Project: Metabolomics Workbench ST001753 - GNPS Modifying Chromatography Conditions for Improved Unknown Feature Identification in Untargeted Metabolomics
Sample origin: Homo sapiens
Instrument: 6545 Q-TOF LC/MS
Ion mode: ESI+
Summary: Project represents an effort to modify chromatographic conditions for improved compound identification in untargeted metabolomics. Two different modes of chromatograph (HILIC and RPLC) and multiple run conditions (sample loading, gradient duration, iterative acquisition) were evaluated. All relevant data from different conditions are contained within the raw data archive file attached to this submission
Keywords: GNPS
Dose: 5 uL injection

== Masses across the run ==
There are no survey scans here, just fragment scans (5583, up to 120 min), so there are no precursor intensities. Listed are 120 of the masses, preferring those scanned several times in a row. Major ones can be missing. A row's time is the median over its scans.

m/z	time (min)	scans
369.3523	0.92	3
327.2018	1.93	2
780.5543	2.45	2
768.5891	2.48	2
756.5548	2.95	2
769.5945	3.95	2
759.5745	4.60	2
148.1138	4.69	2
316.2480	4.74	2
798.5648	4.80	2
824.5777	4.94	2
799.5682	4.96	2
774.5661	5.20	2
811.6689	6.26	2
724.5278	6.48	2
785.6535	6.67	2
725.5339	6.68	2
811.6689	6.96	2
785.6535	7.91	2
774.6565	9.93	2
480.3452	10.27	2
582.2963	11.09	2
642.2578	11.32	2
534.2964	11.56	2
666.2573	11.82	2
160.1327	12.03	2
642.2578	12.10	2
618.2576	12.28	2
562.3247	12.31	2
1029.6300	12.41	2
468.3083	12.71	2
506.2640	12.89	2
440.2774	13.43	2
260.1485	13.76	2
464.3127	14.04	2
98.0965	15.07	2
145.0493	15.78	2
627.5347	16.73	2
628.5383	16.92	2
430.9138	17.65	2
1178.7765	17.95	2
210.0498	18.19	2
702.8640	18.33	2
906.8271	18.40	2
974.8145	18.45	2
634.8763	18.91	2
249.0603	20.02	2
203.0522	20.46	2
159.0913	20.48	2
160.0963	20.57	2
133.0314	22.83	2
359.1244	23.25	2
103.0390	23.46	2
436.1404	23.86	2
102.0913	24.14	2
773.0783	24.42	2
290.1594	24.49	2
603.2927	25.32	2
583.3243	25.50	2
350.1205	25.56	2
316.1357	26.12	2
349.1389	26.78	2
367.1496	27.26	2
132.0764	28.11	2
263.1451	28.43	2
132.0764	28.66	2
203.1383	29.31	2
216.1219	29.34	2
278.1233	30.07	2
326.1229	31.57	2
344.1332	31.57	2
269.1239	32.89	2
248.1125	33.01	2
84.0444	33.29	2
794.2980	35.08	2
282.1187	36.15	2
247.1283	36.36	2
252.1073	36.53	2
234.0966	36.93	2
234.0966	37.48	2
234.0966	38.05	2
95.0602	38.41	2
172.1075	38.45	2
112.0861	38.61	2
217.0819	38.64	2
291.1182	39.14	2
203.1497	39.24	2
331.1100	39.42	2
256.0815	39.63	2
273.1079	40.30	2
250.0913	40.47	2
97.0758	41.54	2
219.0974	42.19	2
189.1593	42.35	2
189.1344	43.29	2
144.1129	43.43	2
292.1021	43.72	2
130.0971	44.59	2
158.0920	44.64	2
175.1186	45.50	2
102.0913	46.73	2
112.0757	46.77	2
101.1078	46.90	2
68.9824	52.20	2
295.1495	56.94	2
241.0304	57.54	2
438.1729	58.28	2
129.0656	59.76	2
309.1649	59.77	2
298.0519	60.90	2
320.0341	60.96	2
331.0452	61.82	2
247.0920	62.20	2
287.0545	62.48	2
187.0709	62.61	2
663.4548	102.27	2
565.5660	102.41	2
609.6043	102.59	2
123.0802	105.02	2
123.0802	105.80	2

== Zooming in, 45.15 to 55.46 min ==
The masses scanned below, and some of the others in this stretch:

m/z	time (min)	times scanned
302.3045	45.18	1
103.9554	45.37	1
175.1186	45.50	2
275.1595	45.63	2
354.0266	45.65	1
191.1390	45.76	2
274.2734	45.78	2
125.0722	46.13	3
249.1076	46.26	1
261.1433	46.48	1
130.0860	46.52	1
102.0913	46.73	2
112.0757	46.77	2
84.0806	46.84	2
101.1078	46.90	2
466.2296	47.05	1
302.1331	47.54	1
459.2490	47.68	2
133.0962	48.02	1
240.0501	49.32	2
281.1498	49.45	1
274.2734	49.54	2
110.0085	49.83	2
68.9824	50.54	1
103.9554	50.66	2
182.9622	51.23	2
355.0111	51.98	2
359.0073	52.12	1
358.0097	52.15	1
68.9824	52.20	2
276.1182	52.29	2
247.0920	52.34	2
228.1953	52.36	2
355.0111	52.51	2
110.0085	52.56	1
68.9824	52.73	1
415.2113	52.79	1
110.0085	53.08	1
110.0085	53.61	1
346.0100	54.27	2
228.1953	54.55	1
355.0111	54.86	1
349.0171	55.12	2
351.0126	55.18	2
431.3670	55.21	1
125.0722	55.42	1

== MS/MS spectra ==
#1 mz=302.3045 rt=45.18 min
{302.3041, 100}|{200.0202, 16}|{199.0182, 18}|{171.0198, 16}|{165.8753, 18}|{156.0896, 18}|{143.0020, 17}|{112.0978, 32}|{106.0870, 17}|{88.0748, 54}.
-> Ion formula probably C18H40NO2+. Some main peaks are unassigned, so the spectrum may be mixed.

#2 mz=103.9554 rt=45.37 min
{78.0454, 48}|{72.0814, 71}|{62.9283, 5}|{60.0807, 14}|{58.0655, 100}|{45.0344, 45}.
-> Not annotated.

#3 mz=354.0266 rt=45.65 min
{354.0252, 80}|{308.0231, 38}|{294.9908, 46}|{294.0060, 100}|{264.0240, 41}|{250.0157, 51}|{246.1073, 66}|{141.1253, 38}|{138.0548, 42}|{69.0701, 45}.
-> Losses from the precursor: C2H4O2 to 294.0060. Low-mass fragments fit 69.0701 C5H9+.

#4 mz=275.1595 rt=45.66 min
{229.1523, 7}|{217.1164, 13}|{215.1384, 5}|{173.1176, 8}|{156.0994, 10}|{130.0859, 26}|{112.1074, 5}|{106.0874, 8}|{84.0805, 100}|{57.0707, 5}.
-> Likely formula C12H22N2O5 ([M+H]+, ion C12H23N2O5+). Likely class: Carboxylic acids and derivatives.
Fragment ions: 57.0707 C4H9+ | 84.0805 C5H10N+ | 130.0859 C6H12NO2+ | 173.1176 C9H17O3+ | 215.1384 C10H19N2O3+

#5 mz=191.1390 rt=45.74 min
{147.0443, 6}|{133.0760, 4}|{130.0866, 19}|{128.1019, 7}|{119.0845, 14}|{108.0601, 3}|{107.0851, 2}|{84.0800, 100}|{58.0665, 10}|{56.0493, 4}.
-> Tentatively 2-amino-6-(2-hydroxyethylamino)hexanoic acid, NC(CCCCNCCO)C(=O)O (C8H18N2O3, [M+H]+). Likely class: Carboxylic acids and derivatives. A better scan would help confirm this.
Fragment ions: 84.0800 C5H10N+ | 130.0866 C6H12NO2+
Chance of each structure for C8H18N2O3 [M+H]+: 2-amino-6-(2-hydroxyethylamino)hexanoic acid, NC(CCCCNCCO)C(=O)O 0.70 | not listed 0.30

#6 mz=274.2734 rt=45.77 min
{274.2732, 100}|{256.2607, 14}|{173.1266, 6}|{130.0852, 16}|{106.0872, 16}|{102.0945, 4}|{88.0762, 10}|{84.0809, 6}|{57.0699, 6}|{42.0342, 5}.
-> Composition C16H36NO2+; not identified further.

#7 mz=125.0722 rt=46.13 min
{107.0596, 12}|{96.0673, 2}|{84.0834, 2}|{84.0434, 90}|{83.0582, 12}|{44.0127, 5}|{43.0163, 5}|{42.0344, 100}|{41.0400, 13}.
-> Low-mass fragments fit 42.0344 C2H4N+.

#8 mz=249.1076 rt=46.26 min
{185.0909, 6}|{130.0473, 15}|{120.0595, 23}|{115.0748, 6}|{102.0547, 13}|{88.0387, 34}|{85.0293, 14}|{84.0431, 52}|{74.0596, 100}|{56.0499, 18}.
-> Likely formula C9H16N2O6 ([M+H]+, ion C9H17N2O6+).
Fragment ions: 56.0499 C3H6N+ | 74.0596 C3H8NO+ | 85.0293 C4H5O2+ | 88.0387 C3H6NO2+ | 102.0547 C4H8NO2+ | 115.0748 C6H11O2+ | 185.0909 C8H13N2O3+
Chance of each structure for C9H16N2O6 [M+H]+: Thr-Glu, CC(O)C(N)C(=O)NC(CCC(=O)O)C(=O)O 0.39 | not listed 0.61

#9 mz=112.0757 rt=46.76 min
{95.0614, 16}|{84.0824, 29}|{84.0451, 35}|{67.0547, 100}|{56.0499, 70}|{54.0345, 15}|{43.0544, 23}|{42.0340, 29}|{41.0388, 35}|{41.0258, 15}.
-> Likely formula C6H9NO ([M+H]+, ion C6H10NO+).
Fragment ions: 41.0388 C3H5+ | 42.0340 C2H4N+ | 43.0544 C3H7+ | 54.0345 C3H4N+ | 56.0499 C3H6N+ | 67.0547 C5H7+ | 84.0451 C4H6NO+
Chance of each structure for C6H9NO [M+H]+: 2,3,4,5-tetrahydropyridine-6-carbaldehyde, O=CC1=NCCCC1 0.32 | 1,2,3,4-tetrahydropyridine-5-carbaldehyde, O=CC1=CNCCC1 0.08 | not listed 0.60

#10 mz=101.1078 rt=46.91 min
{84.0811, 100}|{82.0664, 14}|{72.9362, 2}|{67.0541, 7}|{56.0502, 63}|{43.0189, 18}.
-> Likely formula C5H12N2 ([M+H]+, ion C5H13N2+).
Fragment ions: 56.0502 C3H6N+ | 84.0811 C5H10N+
Chance of each structure for C5H12N2 [M+H]+: piperidin-3-amine, NC1CCCNC1 0.08 | piperidin-4-amine, NC1CCNCC1 0.08 | NCC1CCCN1 0.08 | not listed 0.76

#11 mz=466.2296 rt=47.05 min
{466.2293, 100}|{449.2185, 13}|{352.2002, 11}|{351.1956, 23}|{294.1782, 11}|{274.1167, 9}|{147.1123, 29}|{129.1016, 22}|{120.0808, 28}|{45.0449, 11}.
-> Likely formula C21H31N5O7 ([M+H]+, ion C21H32N5O7+).
Fragment ions: 120.0808 C8H10N+ | 129.1016 C6H13N2O+ | 147.1123 C6H15N2O2+ | 274.1167 C14H16N3O3+ | 466.2293 precursor
Chance of each structure for C21H31N5O7 [M+H]+: NCCCCC(NC(=O)C(Cc1ccccc1)NC(=O)CNC(=O)C(N)CC(=O)O)C(=O)O (in silico) 0.22 | not listed 0.78

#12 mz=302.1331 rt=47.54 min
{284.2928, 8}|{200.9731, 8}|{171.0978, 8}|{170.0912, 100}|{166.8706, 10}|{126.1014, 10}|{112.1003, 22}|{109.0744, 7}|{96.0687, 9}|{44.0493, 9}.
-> Ion formula probably C12H20N3O6+. A better scan would help confirm this.
Fragment ions: 44.0493 C2H6N+ | 170.0912 C7H12N3O2+
Chance of each structure: C[n+]1cc(CC(N)C(=O)O)n(C2OC(CO)C(O)C2O)c1 as [M]+ 0.09 | Cn1cncc1CC(NC1OC(CO)C(O)C1O)C(=O)O as [M+H]+ (in silico) 0.07 | not listed 0.84

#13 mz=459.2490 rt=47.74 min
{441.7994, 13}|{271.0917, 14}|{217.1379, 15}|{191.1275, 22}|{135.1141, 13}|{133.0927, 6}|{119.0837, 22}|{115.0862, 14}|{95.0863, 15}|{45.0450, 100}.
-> Low-mass fragments fit 115.0862 C5H11N2O+, 95.0863 C7H11+.

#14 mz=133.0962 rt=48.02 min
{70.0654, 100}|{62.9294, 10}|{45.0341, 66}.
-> Likely formula C5H12N2O2 ([M+H]+, ion C5H13N2O2+). Likely class: Carboxylic acids and derivatives.
Fragment ions: 45.0341 C2H5O+ | 70.0654 C4H8N+
Chance of each structure for C5H12N2O2 [M+H]+: Ornithine, NCCCC(N)C(=O)O 0.23 | 2-(1-aminoethylamino)propanoic acid, CC(N)NC(C)C(=O)O 0.12 | 2-(2-aminoethylamino)propanoic acid, CC(NCCN)C(=O)O 0.03 | not listed 0.62

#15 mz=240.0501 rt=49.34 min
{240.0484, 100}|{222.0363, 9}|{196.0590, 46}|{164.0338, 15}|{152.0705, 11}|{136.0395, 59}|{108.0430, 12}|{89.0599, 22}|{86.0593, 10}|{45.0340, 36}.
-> Likely formula C10H9NO6 ([M+H]+, ion C10H10NO6+). A better scan would help confirm this.
Fragment ions: 45.0340 C2H5O+ | 136.0395 C7H6NO2+ | 152.0705 C8H10NO2+ | 164.0338 C8H6NO3+ | 240.0484 precursor

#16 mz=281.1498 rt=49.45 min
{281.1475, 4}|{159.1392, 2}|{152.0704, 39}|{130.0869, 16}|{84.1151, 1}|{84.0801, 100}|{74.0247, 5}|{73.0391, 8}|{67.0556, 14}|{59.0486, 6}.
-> Ion formula probably C14H21N2O4+.
Fragment ions: 59.0486 C3H7O+ | 73.0391 C2H5N2O+ | 84.0801 C5H10N+ | 130.0869 C6H12NO2+ | 152.0704 C8H10NO2+ | 281.1475 precursor

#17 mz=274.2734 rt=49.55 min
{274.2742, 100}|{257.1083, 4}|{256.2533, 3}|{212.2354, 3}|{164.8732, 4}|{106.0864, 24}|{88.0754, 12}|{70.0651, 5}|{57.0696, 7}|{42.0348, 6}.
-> Likely formula C16H35NO2 ([M+H]+, ion C16H36NO2+).
Fragment ions: 57.0696 C4H9+ | 70.0651 C4H8N+ | 88.0754 C4H10NO+ | 106.0864 C4H12NO2+ | 274.2742 precursor
Chance of each structure: Lauryldiethanolamine, CCCCCCCCCCCCN(CCO)CCO as [M+H]+ 0.39 | Palmitic acid, CCCCCCCCCCCCCCCC(=O)O as [M+NH4]+ 0.38 | Methyl pentadecanoate, CCCCCCCCCCCCCCC(=O)OC as [M+NH4]+ 0.05 | not listed 0.18

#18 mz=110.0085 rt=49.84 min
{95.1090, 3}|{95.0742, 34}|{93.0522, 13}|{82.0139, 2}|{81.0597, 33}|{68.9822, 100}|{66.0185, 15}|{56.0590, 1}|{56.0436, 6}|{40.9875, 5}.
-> Reads as inorganic or metal-containing ion. A better scan would help confirm this.

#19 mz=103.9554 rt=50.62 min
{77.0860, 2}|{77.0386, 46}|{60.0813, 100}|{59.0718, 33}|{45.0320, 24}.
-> No confident match or formula.

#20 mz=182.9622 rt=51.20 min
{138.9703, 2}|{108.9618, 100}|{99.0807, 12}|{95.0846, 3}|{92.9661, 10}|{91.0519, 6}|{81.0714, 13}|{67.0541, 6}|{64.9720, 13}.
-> Reads as inorganic or metal-containing ion.

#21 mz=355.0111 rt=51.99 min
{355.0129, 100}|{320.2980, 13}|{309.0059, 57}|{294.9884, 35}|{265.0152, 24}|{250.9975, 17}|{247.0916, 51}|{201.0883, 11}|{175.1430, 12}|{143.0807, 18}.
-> Ion formula probably C14H16BrN2O2S+. A better scan would help confirm this.

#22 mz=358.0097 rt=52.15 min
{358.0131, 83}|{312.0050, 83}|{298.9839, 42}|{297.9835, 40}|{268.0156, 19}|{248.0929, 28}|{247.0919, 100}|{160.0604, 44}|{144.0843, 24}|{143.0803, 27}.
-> Losses from the precursor: CH2O2 to 312.0050.

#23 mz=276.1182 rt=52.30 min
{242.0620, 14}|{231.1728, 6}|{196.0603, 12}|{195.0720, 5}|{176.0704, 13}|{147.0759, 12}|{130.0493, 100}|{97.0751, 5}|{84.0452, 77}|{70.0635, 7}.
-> Composition C10H18N3O6+; not identified further.
Fragment ions: 84.0452 C4H6NO+ | 97.0751 C5H9N2+ | 130.0493 C5H8NO3+ | 147.0759 C5H11N2O3+ | 196.0603 C9H10NO4+

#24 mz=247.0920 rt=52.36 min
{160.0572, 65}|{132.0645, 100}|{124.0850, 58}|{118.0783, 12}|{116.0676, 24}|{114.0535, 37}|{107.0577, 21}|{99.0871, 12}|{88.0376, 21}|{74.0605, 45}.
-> Composition C9H15N2O6+; not identified further. A better scan would help confirm this.

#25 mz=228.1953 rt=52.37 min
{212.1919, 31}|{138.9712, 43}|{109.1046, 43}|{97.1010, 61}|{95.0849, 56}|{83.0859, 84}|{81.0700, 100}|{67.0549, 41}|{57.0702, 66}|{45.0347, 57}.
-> Composition C13H26NO2+; not identified further.
Fragment ions: 57.0702 C4H9+ | 67.0549 C5H7+ | 81.0700 C6H9+ | 83.0859 C6H11+ | 95.0849 C7H11+ | 97.1010 C7H13+

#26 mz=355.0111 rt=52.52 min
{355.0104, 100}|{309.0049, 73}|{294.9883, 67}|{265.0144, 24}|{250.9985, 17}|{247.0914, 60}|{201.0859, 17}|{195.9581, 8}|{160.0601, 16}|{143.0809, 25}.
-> Losses from the precursor: CH2O2 to 309.0049. Low-mass fragments fit 143.0809 C6H11N2O2+.

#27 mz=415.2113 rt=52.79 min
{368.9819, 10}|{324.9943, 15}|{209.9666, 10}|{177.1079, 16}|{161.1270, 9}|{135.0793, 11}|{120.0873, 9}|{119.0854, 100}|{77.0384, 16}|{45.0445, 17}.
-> Composition C24H31O6+; not identified further.
Fragment ions: 77.0384 C6H5+ | 119.0854 C9H11+

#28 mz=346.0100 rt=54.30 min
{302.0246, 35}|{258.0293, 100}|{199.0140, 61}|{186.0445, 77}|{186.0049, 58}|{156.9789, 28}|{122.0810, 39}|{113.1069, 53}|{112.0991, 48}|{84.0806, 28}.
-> Low-mass fragments fit 122.0810 C4H12NO3+, 113.1069 C6H13N2+, 84.0806 C5H10N+. Often a marker: 84.0806 (lysine or pipecolate immonium); isomers are possible.

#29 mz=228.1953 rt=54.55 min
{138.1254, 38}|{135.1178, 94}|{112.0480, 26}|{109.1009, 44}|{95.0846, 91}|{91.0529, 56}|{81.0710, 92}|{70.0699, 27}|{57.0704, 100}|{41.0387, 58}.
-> Composition C13H26NO2+; not identified further.

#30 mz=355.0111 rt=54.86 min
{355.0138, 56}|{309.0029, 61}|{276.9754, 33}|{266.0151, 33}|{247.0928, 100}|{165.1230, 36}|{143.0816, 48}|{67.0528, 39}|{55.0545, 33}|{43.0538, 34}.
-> Low-mass fragments fit 55.0545 C4H7+, 43.0538 C3H7+.

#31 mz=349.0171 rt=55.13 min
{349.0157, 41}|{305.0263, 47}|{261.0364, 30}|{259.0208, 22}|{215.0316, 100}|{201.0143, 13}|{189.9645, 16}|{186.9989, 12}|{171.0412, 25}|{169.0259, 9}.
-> Losses from the precursor: CO2 to 305.0263. Formula candidates: C9H10N4O9P+, score 0.11.

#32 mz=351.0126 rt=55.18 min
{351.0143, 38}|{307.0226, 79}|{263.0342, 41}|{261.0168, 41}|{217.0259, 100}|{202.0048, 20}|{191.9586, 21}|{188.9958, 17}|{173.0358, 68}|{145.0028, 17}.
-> Losses from the precursor: CO2 to 307.0226.

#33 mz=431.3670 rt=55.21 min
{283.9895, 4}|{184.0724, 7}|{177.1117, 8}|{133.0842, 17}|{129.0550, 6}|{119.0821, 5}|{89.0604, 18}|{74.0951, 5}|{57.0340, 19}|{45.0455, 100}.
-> Low-mass fragments fit 129.0550 C6H9O3+, 89.0604 C4H9O2+, 57.0340 C3H5O+. Often a marker: 89.0604 (polyethylene glycol unit); isomers are possible.

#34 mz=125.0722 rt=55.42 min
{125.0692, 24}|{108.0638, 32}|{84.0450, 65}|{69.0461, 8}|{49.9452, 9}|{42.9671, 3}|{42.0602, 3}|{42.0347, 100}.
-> Low-mass fragments fit 84.0450 C4H6NO+, 42.0347 C2H4N+. Often a marker: 84.0450 (glutamate or glutamine fragment); isomers are possible.

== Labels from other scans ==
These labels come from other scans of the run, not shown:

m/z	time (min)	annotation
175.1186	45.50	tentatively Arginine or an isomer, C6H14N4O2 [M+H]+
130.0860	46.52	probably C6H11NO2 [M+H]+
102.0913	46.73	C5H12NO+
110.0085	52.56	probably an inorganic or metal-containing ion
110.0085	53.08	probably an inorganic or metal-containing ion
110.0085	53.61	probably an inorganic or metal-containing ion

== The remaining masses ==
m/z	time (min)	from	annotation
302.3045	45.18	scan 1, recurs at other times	tentatively C18H40NO2+ (the spectrum may be mixed) (perhaps background, or a peak's tail)
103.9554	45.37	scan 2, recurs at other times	no label (perhaps background, or a peak's tail)
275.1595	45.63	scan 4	probably C12H22N2O5 [M+H]+
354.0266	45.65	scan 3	no label
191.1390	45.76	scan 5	tentatively 2-amino-6-(2-hydroxyethylamino)hexanoic acid, C8H18N2O3 [M+H]+
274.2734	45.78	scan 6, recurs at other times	probably C16H36NO2+ (perhaps background, or a peak's tail)
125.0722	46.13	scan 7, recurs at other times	no label (perhaps background, or a peak's tail)
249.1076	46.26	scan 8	probably C9H16N2O6 [M+H]+
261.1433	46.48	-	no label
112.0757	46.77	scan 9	probably C6H9NO [M+H]+
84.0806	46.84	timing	probably [M+H-NH3]+ of the molecule that gives 101.1078 (C5H12N2)
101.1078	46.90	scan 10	probably C5H12N2 [M+H]+
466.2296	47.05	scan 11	probably C21H31N5O7 [M+H]+
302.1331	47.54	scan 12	tentatively C12H20N3O6+
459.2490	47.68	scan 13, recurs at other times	no label (perhaps background, or a peak's tail)
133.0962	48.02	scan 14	probably C5H12N2O2 [M+H]+
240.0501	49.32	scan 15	probably C10H9NO6 [M+H]+
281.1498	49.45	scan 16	tentatively C14H21N2O4+
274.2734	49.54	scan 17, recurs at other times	probably C16H35NO2 [M+H]+ (perhaps background, or a peak's tail)
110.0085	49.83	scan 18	probably an inorganic or metal-containing ion
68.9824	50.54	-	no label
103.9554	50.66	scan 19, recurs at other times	no label (perhaps background, or a peak's tail)
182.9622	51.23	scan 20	probably an inorganic or metal-containing ion
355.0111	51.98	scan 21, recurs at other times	tentatively C14H16BrN2O2S+ (perhaps background, or a peak's tail)
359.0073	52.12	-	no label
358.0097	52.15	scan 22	no label
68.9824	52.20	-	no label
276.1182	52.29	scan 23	C10H18N3O6+
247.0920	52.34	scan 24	probably C9H15N2O6+
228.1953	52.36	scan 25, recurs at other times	C13H26NO2+ (perhaps background, or a peak's tail)
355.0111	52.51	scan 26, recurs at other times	no label (perhaps background, or a peak's tail)
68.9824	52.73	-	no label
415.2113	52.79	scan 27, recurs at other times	C24H31O6+ (perhaps background, or a peak's tail)
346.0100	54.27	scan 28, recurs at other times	no label (perhaps background, or a peak's tail)
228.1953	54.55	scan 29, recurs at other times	probably C13H26NO2+ (perhaps background, or a peak's tail)
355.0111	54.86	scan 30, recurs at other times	no label (perhaps background, or a peak's tail)
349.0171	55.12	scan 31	no label
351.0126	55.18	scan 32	no label
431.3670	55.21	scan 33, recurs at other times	no label (perhaps background, or a peak's tail)
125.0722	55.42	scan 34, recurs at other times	no label (perhaps background, or a peak's tail)

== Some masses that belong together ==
- At 46.90 min, 2 masses probably come from one molecule, C5H12N2: 101.1078 [M+H]+ and 84.0806 [M+H-NH3]+.